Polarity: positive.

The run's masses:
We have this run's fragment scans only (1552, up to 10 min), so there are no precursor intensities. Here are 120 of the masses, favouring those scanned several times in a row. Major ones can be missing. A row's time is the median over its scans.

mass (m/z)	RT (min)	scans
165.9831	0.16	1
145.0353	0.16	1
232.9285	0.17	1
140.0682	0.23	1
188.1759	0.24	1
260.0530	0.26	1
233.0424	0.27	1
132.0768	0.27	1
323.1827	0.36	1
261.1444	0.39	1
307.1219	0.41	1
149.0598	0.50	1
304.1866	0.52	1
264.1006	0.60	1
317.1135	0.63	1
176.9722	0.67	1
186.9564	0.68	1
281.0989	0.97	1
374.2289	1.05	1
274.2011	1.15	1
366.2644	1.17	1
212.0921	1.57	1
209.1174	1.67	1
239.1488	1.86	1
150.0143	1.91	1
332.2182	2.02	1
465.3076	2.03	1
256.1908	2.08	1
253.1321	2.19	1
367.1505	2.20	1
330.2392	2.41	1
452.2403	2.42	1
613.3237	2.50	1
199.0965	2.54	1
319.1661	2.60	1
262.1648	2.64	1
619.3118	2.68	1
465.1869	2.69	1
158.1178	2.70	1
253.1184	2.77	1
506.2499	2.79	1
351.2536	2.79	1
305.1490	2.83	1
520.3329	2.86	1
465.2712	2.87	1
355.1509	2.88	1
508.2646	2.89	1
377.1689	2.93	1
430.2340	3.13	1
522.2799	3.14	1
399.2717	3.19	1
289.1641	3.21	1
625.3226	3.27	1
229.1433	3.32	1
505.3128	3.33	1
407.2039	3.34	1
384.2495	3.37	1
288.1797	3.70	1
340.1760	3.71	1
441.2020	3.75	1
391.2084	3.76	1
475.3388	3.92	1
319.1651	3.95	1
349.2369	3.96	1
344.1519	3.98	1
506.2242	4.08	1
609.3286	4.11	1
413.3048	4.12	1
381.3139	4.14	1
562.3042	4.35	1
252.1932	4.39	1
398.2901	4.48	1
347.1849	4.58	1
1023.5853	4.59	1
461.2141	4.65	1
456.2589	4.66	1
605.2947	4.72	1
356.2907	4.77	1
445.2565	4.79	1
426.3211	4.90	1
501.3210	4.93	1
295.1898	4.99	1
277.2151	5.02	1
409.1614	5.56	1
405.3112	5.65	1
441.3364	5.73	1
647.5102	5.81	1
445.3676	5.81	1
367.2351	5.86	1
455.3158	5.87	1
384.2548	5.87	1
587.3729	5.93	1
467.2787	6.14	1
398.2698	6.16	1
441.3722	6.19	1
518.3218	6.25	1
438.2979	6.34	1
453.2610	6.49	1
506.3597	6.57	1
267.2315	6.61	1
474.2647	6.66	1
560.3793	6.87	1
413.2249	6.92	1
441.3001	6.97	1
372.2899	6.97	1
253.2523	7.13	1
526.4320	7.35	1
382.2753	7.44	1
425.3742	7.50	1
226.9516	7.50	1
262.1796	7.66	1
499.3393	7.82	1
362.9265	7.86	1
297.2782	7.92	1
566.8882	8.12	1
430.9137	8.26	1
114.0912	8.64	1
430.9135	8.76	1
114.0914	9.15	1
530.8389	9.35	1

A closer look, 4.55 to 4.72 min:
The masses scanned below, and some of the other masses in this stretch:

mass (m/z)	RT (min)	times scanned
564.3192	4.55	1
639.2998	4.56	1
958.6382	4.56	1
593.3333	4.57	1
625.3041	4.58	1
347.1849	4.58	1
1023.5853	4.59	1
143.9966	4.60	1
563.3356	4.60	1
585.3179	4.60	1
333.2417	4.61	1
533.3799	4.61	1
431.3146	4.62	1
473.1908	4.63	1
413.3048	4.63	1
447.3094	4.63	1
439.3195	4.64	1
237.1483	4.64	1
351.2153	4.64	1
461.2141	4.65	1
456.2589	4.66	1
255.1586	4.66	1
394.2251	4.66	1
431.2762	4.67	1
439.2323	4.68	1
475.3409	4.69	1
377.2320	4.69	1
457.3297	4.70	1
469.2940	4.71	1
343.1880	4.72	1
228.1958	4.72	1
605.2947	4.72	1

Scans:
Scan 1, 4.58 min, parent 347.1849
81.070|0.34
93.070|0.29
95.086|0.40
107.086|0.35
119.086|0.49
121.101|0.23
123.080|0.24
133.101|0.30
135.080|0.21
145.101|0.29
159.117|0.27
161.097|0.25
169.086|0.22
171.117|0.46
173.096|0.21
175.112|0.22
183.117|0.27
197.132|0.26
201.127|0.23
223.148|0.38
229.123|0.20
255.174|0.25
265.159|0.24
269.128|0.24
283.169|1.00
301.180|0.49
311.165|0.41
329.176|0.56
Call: Composition C20H27O5+; not identified further. Estimated probability 1.00.
Peak assignments:
  329.176 C20H25O4+ (loss of H2O)
  311.165 C20H23O3+ (loss of 2 H2O)
  301.180 C19H25O3+ (loss of CH2O2)
  283.169 C19H23O2+ (loss of CH2O2 + H2O)
  265.159 C19H21O+
  255.174 C18H23O+ (loss of C2H4O4)
  229.123 C15H17O2+
  223.148 C17H19+
  201.127 C14H17O+
  197.132 C15H17+
  183.117 C14H15+
  175.112 C12H15O+
  173.096 C12H13O+
  171.117 C13H15+
  169.086 C9H13O3+
  161.097 C11H13O+
  159.117 C12H15+
  145.101 C11H13+
  135.080 C9H11O+
  133.101 C10H13+
  123.080 C8H11O+
  121.101 C9H13+
  119.086 C9H11+
  107.086 C8H11+
  95.086 C7H11+
  93.070 C7H9+
  81.070 C6H9+

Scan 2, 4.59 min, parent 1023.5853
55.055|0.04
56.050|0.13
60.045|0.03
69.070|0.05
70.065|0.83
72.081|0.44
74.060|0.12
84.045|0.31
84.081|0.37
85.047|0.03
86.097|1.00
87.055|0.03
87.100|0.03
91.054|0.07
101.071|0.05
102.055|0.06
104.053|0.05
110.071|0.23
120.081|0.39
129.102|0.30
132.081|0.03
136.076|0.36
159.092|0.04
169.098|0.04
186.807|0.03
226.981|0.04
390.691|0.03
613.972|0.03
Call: By mass alone: 136.076 C8H10NO+, 120.081 C8H10N+, 110.071 C5H8N3+, 102.055 C4H8NO2+, 91.054 C7H7+, 86.097 C5H12N+, 84.081 C5H10N+, 84.045 C4H6NO+, 74.060 C3H8NO+, 72.081 C4H10N+, 70.065 C4H8N+, 69.070 C5H9+, 56.050 C3H6N+. Often a marker: 136.076 (tyrosine immonium), 120.081 (phenylalanine immonium), 110.071 (histidine immonium); isomers are possible.

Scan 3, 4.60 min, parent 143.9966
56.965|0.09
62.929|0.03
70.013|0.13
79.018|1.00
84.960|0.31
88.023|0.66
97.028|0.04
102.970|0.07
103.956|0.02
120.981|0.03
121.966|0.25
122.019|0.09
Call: Reads as inorganic or metal-containing ion. A better scan would help confirm this. Estimated probability 0.78.

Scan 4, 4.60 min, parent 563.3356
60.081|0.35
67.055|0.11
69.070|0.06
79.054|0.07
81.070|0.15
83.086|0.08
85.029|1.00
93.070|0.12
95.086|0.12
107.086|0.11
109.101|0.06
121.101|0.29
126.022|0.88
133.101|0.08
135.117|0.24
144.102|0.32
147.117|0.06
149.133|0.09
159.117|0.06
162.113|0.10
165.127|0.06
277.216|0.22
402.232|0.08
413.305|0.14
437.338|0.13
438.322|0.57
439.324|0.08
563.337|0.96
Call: Likely formula C27H50N2O8S ([M+H]+, ion C27H51N2O8S+). Estimated probability 0.95.
Peak assignments:
  563.337 C27H51N2O8S+ (precursor)
  438.322 C25H44NO5+
  437.338 C25H45N2O4+
  402.232 C20H36NO5S+
  277.216 C18H29O2+
  165.127 C11H17O+
  162.113 C7H16NO3+
  159.117 C12H15+
  149.133 C11H17+
  147.117 C11H15+
  144.102 C7H14NO2+
  135.117 C10H15+
  133.101 C10H13+
  126.022 C2H8NO3S+
  121.101 C9H13+
  109.101 C8H13+
  107.086 C8H11+
  95.086 C7H11+
  93.070 C7H9+
  85.029 C4H5O2+
  83.086 C6H11+
  81.070 C6H9+
  79.054 C6H7+
  69.070 C5H9+
  67.055 C5H7+
  60.081 C3H10N+
Structure candidates for C27H50N2O8S [M+H]+, most likely first:
  C[N+](C)(C)CC(CC(=O)[O-])OC(=O)CCCCCCCC=CCCCCCCCC(=O)NCCS(=O)(=O)O (in silico) 19%
  not listed 81%

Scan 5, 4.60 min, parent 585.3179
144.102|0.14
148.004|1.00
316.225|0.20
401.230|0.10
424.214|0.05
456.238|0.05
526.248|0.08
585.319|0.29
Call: Elutes with scan 4, and together they fit one molecule, C27H50N2O8S, as [M+H]+ there and [M+Na]+ here. So this ion is probably C27H50N2NaO8S+.
Peak assignments:
  585.319 C27H50N2NaO8S+ (precursor)
  424.214 C20H35NNaO5S+
  316.225 C18H31NNaO2+
  144.102 C7H14NO2+
Structure candidates for C27H50N2O8S [M+Na]+, most likely first:
  C[N+](C)(C)CC(CC(=O)[O-])OC(=O)CCCCCCCC=CCCCCCCCC(=O)NCCS(=O)(=O)O (in silico) 15%
  not listed 85%

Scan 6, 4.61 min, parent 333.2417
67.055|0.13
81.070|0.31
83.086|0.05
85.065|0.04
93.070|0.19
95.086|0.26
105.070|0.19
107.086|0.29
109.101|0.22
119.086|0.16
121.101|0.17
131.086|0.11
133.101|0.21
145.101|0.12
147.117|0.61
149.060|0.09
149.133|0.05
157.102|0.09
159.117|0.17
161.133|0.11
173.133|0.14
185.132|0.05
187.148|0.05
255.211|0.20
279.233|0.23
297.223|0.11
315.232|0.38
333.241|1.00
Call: Likely formula C21H32O3 ([M+H]+, ion C21H33O3+). Estimated probability 0.83.
Peak assignments:
  333.241 C21H33O3+ (precursor)
  315.232 C21H31O2+ (loss of H2O)
  297.223 C21H29O+ (loss of 2 H2O)
  279.233 C18H31O2+ (loss of C3H2O)
  255.211 C19H27+ (loss of C2H6O3)
  187.148 C14H19+
  185.132 C14H17+
  173.133 C13H17+
  161.133 C12H17+
  159.117 C12H15+
  157.102 C12H13+
  149.133 C11H17+
  149.060 C9H9O2+
  147.117 C11H15+
  145.101 C11H13+
  133.101 C10H13+
  131.086 C10H11+
  121.101 C9H13+
  119.086 C9H11+
  109.101 C8H13+
  107.086 C8H11+
  105.070 C8H9+
  95.086 C7H11+
  93.070 C7H9+
  85.065 C5H9O+
  83.086 C6H11+
  81.070 C6H9+
  67.055 C5H7+
Structure candidates for C21H32O3 [M+H]+, most likely first:
  Alfaxalone, CC(=O)C1CCC2C3CCC4CC(O)CCC4(C)C3C(=O)CC12C 24%
  CC(=O)C1CCC2C3CCC4CCC(O)CC4(C)C3C(=O)CC12C 6%
  CC(=O)C1CCC2C3CCC4CCCC(O)C4(C)C3C(=O)CC12C 5%
  CC(=O)C1CCC2C3CCC4CC(O)C(=O)CC4(C)C3CCC12C 5%
  CC(=O)C1CCC2(C)C(CCC3C4CCC(=O)OC4(C)CCC32)C1 (in silico) 3%
  not listed 57%

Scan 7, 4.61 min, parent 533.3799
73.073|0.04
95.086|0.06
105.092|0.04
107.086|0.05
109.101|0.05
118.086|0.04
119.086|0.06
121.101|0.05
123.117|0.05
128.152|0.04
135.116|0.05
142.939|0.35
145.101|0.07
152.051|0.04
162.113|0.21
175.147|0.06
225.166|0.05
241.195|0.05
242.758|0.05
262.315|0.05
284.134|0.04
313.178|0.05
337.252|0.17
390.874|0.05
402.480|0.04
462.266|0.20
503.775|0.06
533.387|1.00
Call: By mass alone: 162.113 C7H16NO3+, 145.101 C11H13+, 135.116 C10H15+, 123.117 C9H15+, 121.101 C9H13+, 119.086 C9H11+, 118.086 C5H12NO2+, 109.101 C8H13+, 107.086 C8H11+, 95.086 C7H11+.

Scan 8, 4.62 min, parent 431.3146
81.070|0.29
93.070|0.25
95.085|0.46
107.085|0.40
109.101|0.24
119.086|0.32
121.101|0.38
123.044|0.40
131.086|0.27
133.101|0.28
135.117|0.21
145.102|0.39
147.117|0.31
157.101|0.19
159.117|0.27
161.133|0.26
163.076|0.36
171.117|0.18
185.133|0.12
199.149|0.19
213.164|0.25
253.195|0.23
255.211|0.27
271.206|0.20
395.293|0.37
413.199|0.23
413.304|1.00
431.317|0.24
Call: Composition C27H43O4+; not identified further. Estimated probability 1.00.
Peak assignments:
  431.317 C27H43O4+ (precursor)
  413.304 C27H41O3+ (loss of H2O)
  271.206 C19H27O+
  255.211 C19H27+
  253.195 C19H25+
  213.164 C16H21+
  199.149 C15H19+
  185.133 C14H17+
  171.117 C13H15+
  163.076 C10H11O2+
  161.133 C12H17+
  159.117 C12H15+
  157.101 C12H13+
  147.117 C11H15+
  145.102 C11H13+
  135.117 C10H15+
  133.101 C10H13+
  131.086 C10H11+
  123.044 C7H7O2+
  121.101 C9H13+
  119.086 C9H11+
  109.101 C8H13+
  107.085 C8H11+
  95.085 C7H11+
  93.070 C7H9+
  81.070 C6H9+

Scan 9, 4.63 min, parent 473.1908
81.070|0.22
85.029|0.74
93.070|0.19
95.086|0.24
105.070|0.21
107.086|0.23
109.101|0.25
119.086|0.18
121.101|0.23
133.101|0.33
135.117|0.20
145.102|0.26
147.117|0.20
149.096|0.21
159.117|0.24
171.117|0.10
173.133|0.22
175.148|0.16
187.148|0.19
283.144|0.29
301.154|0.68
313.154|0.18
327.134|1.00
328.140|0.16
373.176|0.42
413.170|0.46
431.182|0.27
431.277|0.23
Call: Neutral losses: C2H2O to 431.182, C2H4O2 to 413.170, C6H10O4 to 327.134. By mass alone: 173.133 C13H17+, 171.117 C13H15+, 159.117 C12H15+, 149.096 C10H13O+, 147.117 C11H15+, 145.102 C11H13+, 135.117 C10H15+, 133.101 C10H13+, 121.101 C9H13+, 119.086 C9H11+, 109.101 C8H13+, 107.086 C8H11+, 105.070 C8H9+, 95.086 C7H11+, 93.070 C7H9+, 85.029 C4H5O2+, 81.070 C6H9+.

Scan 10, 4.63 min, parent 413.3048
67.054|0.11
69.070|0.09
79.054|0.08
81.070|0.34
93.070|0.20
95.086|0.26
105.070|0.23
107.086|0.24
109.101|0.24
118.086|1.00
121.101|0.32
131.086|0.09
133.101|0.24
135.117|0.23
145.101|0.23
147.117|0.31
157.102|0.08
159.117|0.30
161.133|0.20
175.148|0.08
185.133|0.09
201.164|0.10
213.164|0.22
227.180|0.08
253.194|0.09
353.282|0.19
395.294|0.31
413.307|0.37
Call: Composition C27H41O3+; not identified further. Estimated probability 0.92.
Peak assignments:
  413.307 C27H41O3+ (precursor)
  395.294 C27H39O2+ (loss of H2O)
  227.180 C17H23+
  213.164 C16H21+
  201.164 C15H21+
  185.133 C14H17+
  175.148 C13H19+
  161.133 C12H17+
  159.117 C12H15+
  157.102 C12H13+
  147.117 C11H15+
  145.101 C11H13+
  135.117 C10H15+
  133.101 C10H13+
  131.086 C10H11+
  121.101 C9H13+
  109.101 C8H13+
  107.086 C8H11+
  105.070 C8H9+
  95.086 C7H11+
  93.070 C7H9+
  81.070 C6H9+
  79.054 C6H7+
  69.070 C5H9+
  67.054 C5H7+
Structure candidates for C27H40O3 [M+H]+, most likely first:
  Calcipotriol, C=C1C(=CC=C2CCCC3(C)C2CCC3C(C)C=CC(O)C2CC2)CC(O)CC1O 10%
  not listed 90%

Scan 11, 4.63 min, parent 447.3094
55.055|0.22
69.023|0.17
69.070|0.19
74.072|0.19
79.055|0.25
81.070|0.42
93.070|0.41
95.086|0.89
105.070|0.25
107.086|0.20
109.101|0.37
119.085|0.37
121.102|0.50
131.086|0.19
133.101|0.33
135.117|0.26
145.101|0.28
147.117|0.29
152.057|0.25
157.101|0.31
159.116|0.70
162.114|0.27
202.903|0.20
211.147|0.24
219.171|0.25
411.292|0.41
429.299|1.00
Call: Best ion formula, uncertain: C27H43O5+. Estimated probability 0.88.
Peak assignments:
  429.299 C27H41O4+ (loss of H2O)
  411.292 C27H39O3+ (loss of 2 H2O)
  211.147 C16H19+
  159.116 C12H15+
  157.101 C12H13+
  147.117 C11H15+
  145.101 C11H13+
  135.117 C10H15+
  133.101 C10H13+
  131.086 C10H11+
  121.102 C9H13+
  119.085 C9H11+
  109.101 C8H13+
  107.086 C8H11+
  105.070 C8H9+
  95.086 C7H11+
  93.070 C7H9+
  81.070 C6H9+
  79.055 C6H7+
  69.070 C5H9+
  55.055 C4H7+

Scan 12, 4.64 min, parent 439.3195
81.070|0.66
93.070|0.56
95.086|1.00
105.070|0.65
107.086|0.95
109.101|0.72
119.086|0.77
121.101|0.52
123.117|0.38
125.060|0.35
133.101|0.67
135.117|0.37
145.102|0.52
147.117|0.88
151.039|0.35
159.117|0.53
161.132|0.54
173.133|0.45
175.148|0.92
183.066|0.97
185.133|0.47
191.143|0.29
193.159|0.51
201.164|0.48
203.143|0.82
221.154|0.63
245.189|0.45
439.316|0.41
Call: Best ion formula, uncertain: C29H43O3+. Estimated probability 0.74.
Peak assignments:
  439.316 C29H43O3+ (precursor)
  245.189 C17H25O+
  221.154 C14H21O2+
  203.143 C14H19O+
  201.164 C15H21+
  193.159 C13H21O+
  191.143 C13H19O+
  185.133 C14H17+
  175.148 C13H19+
  173.133 C13H17+
  161.132 C12H17+
  159.117 C12H15+
  151.039 C8H7O3+
  147.117 C11H15+
  145.102 C11H13+
  135.117 C10H15+
  133.101 C10H13+
  125.060 C7H9O2+
  123.117 C9H15+
  121.101 C9H13+
  119.086 C9H11+
  109.101 C8H13+
  107.086 C8H11+
  105.070 C8H9+
  95.086 C7H11+
  93.070 C7H9+
  81.070 C6H9+

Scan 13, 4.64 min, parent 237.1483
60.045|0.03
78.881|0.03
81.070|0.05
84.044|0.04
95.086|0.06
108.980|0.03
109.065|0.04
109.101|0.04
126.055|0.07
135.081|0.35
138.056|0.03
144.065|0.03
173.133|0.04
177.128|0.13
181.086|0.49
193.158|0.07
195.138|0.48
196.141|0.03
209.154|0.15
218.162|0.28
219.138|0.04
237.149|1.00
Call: Composition C14H21O3+; not identified further. A better scan would help confirm this. Estimated probability 0.97.
Peak assignments:
  237.149 C14H21O3+ (precursor)
  219.138 C14H19O2+ (loss of H2O)
  209.154 C13H21O2+ (loss of CO)
  195.138 C12H19O2+ (loss of C2H2O)
  193.158 C13H21O+ (loss of CO2)
  181.086 C10H13O3+ (loss of C4H8)
  177.128 C12H17O+ (loss of C2H4O2)
  173.133 C13H17+ (loss of CH2O2 + H2O)
  135.081 C9H11O+
  109.101 C8H13+
  109.065 C7H9O+
  95.086 C7H11+
  81.070 C6H9+

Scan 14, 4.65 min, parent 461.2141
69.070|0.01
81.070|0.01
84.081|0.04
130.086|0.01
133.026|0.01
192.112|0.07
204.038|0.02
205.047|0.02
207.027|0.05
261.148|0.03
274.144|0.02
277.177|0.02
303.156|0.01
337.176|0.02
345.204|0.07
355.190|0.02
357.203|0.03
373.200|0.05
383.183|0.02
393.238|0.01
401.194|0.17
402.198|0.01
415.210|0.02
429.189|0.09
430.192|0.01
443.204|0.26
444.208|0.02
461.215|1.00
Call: Level 4: C21H28N6O6 | [M+H]+.
Peak assignments:
  461.215 C21H29N6O6+ (precursor)
  443.204 C21H27N6O5+ (loss of H2O)
  429.189 C20H25N6O5+ (loss of CH4O)
  415.210 C20H27N6O4+ (loss of CH2O2)
  401.194 C19H25N6O4+ (loss of C2H4O2)
  383.183 C19H23N6O3+ (loss of C2H6O3)
  373.200 C20H27N3O4+•
  345.204 C17H25N6O2+
  274.144 C16H20NO3+
  205.047 C7H5N6O2+
  192.112 C8H12N6+•
  130.086 C6H12NO2+
  84.081 C5H10N+

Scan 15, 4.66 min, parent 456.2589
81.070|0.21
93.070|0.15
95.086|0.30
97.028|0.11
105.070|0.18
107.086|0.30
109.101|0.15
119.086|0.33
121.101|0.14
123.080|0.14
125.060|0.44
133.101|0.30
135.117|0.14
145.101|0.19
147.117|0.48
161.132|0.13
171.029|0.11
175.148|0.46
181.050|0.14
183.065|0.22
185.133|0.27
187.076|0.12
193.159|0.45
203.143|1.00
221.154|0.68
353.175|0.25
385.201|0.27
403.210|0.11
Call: Likely formula C23H34O8 ([M+NH4]+, ion C23H38NO8+). Estimated probability 0.98.
Peak assignments:
  403.210 C23H31O6+ (loss of 2 H2O + NH3)
  385.201 C23H29O5+
  353.175 C22H25O4+
  221.154 C14H21O2+
  203.143 C14H19O+
  193.159 C13H21O+
  187.076 C12H11O2+
  185.133 C14H17+
  183.065 C9H11O4+
  181.050 C9H9O4+
  175.148 C13H19+
  171.029 C7H7O5+
  161.132 C12H17+
  147.117 C11H15+
  145.101 C11H13+
  135.117 C10H15+
  133.101 C10H13+
  125.060 C7H9O2+
  123.080 C8H11O+
  121.101 C9H13+
  119.086 C9H11+
  109.101 C8H13+
  107.086 C8H11+
  105.070 C8H9+
  97.028 C5H5O2+
  95.086 C7H11+
  93.070 C7H9+
  81.070 C6H9+

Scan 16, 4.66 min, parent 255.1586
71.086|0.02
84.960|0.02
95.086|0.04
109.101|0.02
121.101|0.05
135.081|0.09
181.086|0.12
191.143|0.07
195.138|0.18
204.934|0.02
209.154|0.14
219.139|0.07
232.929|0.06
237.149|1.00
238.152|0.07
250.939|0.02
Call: Likely formula C14H22O4 ([M+H]+, ion C14H23O4+). Estimated probability 0.97.
Peak assignments:
  237.149 C14H21O3+ (loss of H2O)
  219.139 C14H19O2+ (loss of 2 H2O)
  209.154 C13H21O2+ (loss of CH2O2)
  195.138 C12H19O2+ (loss of C2H4O2)
  191.143 C13H19O+ (loss of CH2O2 + H2O)
  181.086 C10H13O3+ (loss of C4H10O)
  135.081 C9H11O+
  121.101 C9H13+

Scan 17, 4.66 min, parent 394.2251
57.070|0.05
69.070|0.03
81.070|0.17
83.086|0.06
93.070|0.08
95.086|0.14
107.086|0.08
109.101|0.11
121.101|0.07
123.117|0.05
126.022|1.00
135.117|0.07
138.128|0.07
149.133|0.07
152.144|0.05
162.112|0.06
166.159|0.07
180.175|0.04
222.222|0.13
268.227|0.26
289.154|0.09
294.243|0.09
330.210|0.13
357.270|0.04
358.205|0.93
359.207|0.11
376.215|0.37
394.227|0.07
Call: Likely formula C18H35NO6S ([M+H]+, ion C18H36NO6S+). Estimated probability 0.98.
Peak assignments:
  394.227 C18H36NO6S+ (precursor)
  376.215 C18H34NO5S+ (loss of H2O)
  358.205 C18H32NO4S+ (loss of 2 H2O)
  330.210 C17H32NO3S+ (loss of CH2O2 + H2O)
  294.243 C18H32NO2+
  268.227 C16H30NO2+
  222.222 C15H28N+
  166.159 C11H20N+
  162.112 C7H16NO3+
  152.144 C10H18N+
  149.133 C11H17+
  138.128 C9H16N+
  135.117 C10H15+
  126.022 C2H8NO3S+
  123.117 C9H15+
  121.101 C9H13+
  109.101 C8H13+
  107.086 C8H11+
  95.086 C7H11+
  93.070 C7H9+
  83.086 C6H11+
  81.070 C6H9+
  57.070 C4H9+
Structure candidates for C18H35NO6S [M+H]+, most likely first:
  O=C(O)CCCCCCCCCCCCCCC(=O)NCCS(=O)(=O)O (in silico) 19%
  not listed 81%

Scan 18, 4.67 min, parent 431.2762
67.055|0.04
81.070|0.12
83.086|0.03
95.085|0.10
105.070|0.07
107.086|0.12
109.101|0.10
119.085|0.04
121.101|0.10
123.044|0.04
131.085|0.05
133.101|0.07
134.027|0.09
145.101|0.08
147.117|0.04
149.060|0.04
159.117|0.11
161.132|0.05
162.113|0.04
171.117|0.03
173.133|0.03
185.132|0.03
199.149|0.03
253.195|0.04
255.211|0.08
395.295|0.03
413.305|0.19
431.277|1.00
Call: Composition C24H40NaO5+; not identified further. Estimated probability 0.99.
Peak assignments:
  431.277 C24H40NaO5+ (precursor)
  255.211 C19H27+
  199.149 C15H19+
  185.132 C14H17+
  173.133 C13H17+
  171.117 C13H15+
  161.132 C12H17+
  159.117 C12H15+
  149.060 C9H9O2+
  147.117 C11H15+
  145.101 C11H13+
  133.101 C10H13+
  131.085 C10H11+
  123.044 C7H7O2+
  121.101 C9H13+
  119.085 C9H11+
  109.101 C8H13+
  107.086 C8H11+
  105.070 C8H9+
  95.085 C7H11+
  83.086 C6H11+
  81.070 C6H9+
  67.055 C5H7+

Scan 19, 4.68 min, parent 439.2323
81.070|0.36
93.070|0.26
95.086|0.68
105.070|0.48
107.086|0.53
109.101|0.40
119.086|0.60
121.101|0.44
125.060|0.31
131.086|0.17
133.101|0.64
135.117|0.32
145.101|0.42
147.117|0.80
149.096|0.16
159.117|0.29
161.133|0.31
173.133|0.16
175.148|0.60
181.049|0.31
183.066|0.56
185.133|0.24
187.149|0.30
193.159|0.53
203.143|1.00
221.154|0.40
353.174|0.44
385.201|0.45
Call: Elutes with scan 15, and the two masses fit one molecule, C23H34O8, as [M+NH4]+ there and [M+H]+ here. That would make the ion C23H35O8+.
Peak assignments:
  385.201 C23H29O5+ (loss of 3 H2O)
  353.174 C22H25O4+
  221.154 C14H21O2+
  203.143 C14H19O+
  193.159 C13H21O+
  187.149 C14H19+
  185.133 C14H17+
  183.066 C9H11O4+
  181.049 C9H9O4+
  175.148 C13H19+
  173.133 C13H17+
  161.133 C12H17+
  159.117 C12H15+
  149.096 C10H13O+
  147.117 C11H15+
  145.101 C11H13+
  135.117 C10H15+
  133.101 C10H13+
  131.086 C10H11+
  125.060 C7H9O2+
  121.101 C9H13+
  119.086 C9H11+
  109.101 C8H13+
  107.086 C8H11+
  105.070 C8H9+
  95.086 C7H11+
  93.070 C7H9+
  81.070 C6H9+

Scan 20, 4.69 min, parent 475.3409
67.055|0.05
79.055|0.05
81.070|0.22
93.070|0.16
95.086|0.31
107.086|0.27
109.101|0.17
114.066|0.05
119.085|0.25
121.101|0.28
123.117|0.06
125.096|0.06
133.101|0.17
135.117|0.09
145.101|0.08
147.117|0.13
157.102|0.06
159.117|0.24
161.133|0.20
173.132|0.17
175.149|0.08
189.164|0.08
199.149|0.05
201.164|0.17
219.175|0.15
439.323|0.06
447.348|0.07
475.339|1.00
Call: Candidate ion formulas, none certain: C29H47O5+ 0.84. Assuming C29H47O5+: fragments: 447.348 C28H47O4+, 439.323 C29H43O3+, 219.175 C15H23O+, 201.164 C15H21+, 199.149 C15H19+, 189.164 C14H21+, 175.149 C13H19+, 173.132 C13H17+, 161.133 C12H17+, 159.117 C12H15+, 157.102 C12H13+, 147.117 C11H15+, 145.101 C11H13+, 135.117 C10H15+, 133.101 C10H13+, 125.096 C8H13O+, 123.117 C9H15+, 121.101 C9H13+, 119.085 C9H11+, 109.101 C8H13+, 107.086 C8H11+, 95.086 C7H11+, 93.070 C7H9+, 81.070 C6H9+, 79.055 C6H7+, 67.055 C5H7+.

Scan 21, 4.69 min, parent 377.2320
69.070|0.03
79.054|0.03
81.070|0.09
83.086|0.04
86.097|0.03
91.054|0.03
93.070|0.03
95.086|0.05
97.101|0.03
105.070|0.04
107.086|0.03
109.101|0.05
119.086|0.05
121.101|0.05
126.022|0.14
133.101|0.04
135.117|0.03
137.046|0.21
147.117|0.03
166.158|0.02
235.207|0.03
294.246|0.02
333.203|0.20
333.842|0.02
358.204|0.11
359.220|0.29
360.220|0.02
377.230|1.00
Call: By mass alone: 166.158 C11H20N+, 147.117 C11H15+, 135.117 C10H15+, 133.101 C10H13+, 121.101 C9H13+, 119.086 C9H11+, 109.101 C8H13+, 107.086 C8H11+, 105.070 C8H9+, 97.101 C7H13+, 95.086 C7H11+, 93.070 C7H9+, 91.054 C7H7+, 86.097 C5H12N+, 83.086 C6H11+, 81.070 C6H9+, 79.054 C6H7+, 69.070 C5H9+.

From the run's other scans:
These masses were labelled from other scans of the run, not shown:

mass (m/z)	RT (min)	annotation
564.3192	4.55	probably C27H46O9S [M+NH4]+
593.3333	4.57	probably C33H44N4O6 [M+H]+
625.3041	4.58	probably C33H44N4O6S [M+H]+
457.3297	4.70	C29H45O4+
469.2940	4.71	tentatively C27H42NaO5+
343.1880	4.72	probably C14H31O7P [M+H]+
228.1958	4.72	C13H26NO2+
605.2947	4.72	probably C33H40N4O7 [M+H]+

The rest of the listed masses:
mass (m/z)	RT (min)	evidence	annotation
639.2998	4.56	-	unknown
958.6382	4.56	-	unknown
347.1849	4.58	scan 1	C20H27O5+
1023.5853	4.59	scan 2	unknown
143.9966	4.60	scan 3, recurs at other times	probably an inorganic or metal-containing ion (perhaps background, or a peak's tail)
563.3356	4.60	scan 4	probably C27H50N2O8S [M+H]+
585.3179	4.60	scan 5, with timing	probably [M+Na]+ of the molecule that gives 563.3356 (C27H50N2O8S)
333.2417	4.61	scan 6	probably C21H32O3 [M+H]+
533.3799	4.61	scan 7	unknown
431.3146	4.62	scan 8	C27H43O4+
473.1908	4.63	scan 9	unknown
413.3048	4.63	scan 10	C27H41O3+
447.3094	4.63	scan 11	tentatively C27H43O5+
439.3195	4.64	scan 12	tentatively C29H43O3+
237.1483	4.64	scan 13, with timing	probably [M+H-H2O]+ of the molecule that gives 255.1586 (C14H22O4)
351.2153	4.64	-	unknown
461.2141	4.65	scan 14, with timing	probably C21H28N6O6 [M+H]+, though it may just be [M+Na]+ of the molecule that gives 439.2323 (C23H34O8)
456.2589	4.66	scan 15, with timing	probably [M+NH4]+ of the molecule that gives 439.2323 (C23H34O8)
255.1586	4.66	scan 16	probably C14H22O4 [M+H]+
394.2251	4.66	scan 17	probably C18H35NO6S [M+H]+
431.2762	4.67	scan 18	C24H40NaO5+
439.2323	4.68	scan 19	probably C23H34O8 [M+H]+
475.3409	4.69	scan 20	unknown
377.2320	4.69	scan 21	unknown

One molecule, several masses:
- At 4.60 min, 2 masses probably come from one molecule, C27H50N2O8S: 563.3356 [M+H]+ and 585.3179 [M+Na]+.
- At 4.66 min, 2 masses probably come from one molecule, C14H22O4: 255.1586 [M+H]+ and 237.1483 [M+H-H2O]+.
- At 4.68 min, 2 masses probably come from one molecule, C23H34O8: 439.2323 [M+H]+ and 456.2589 [M+NH4]+.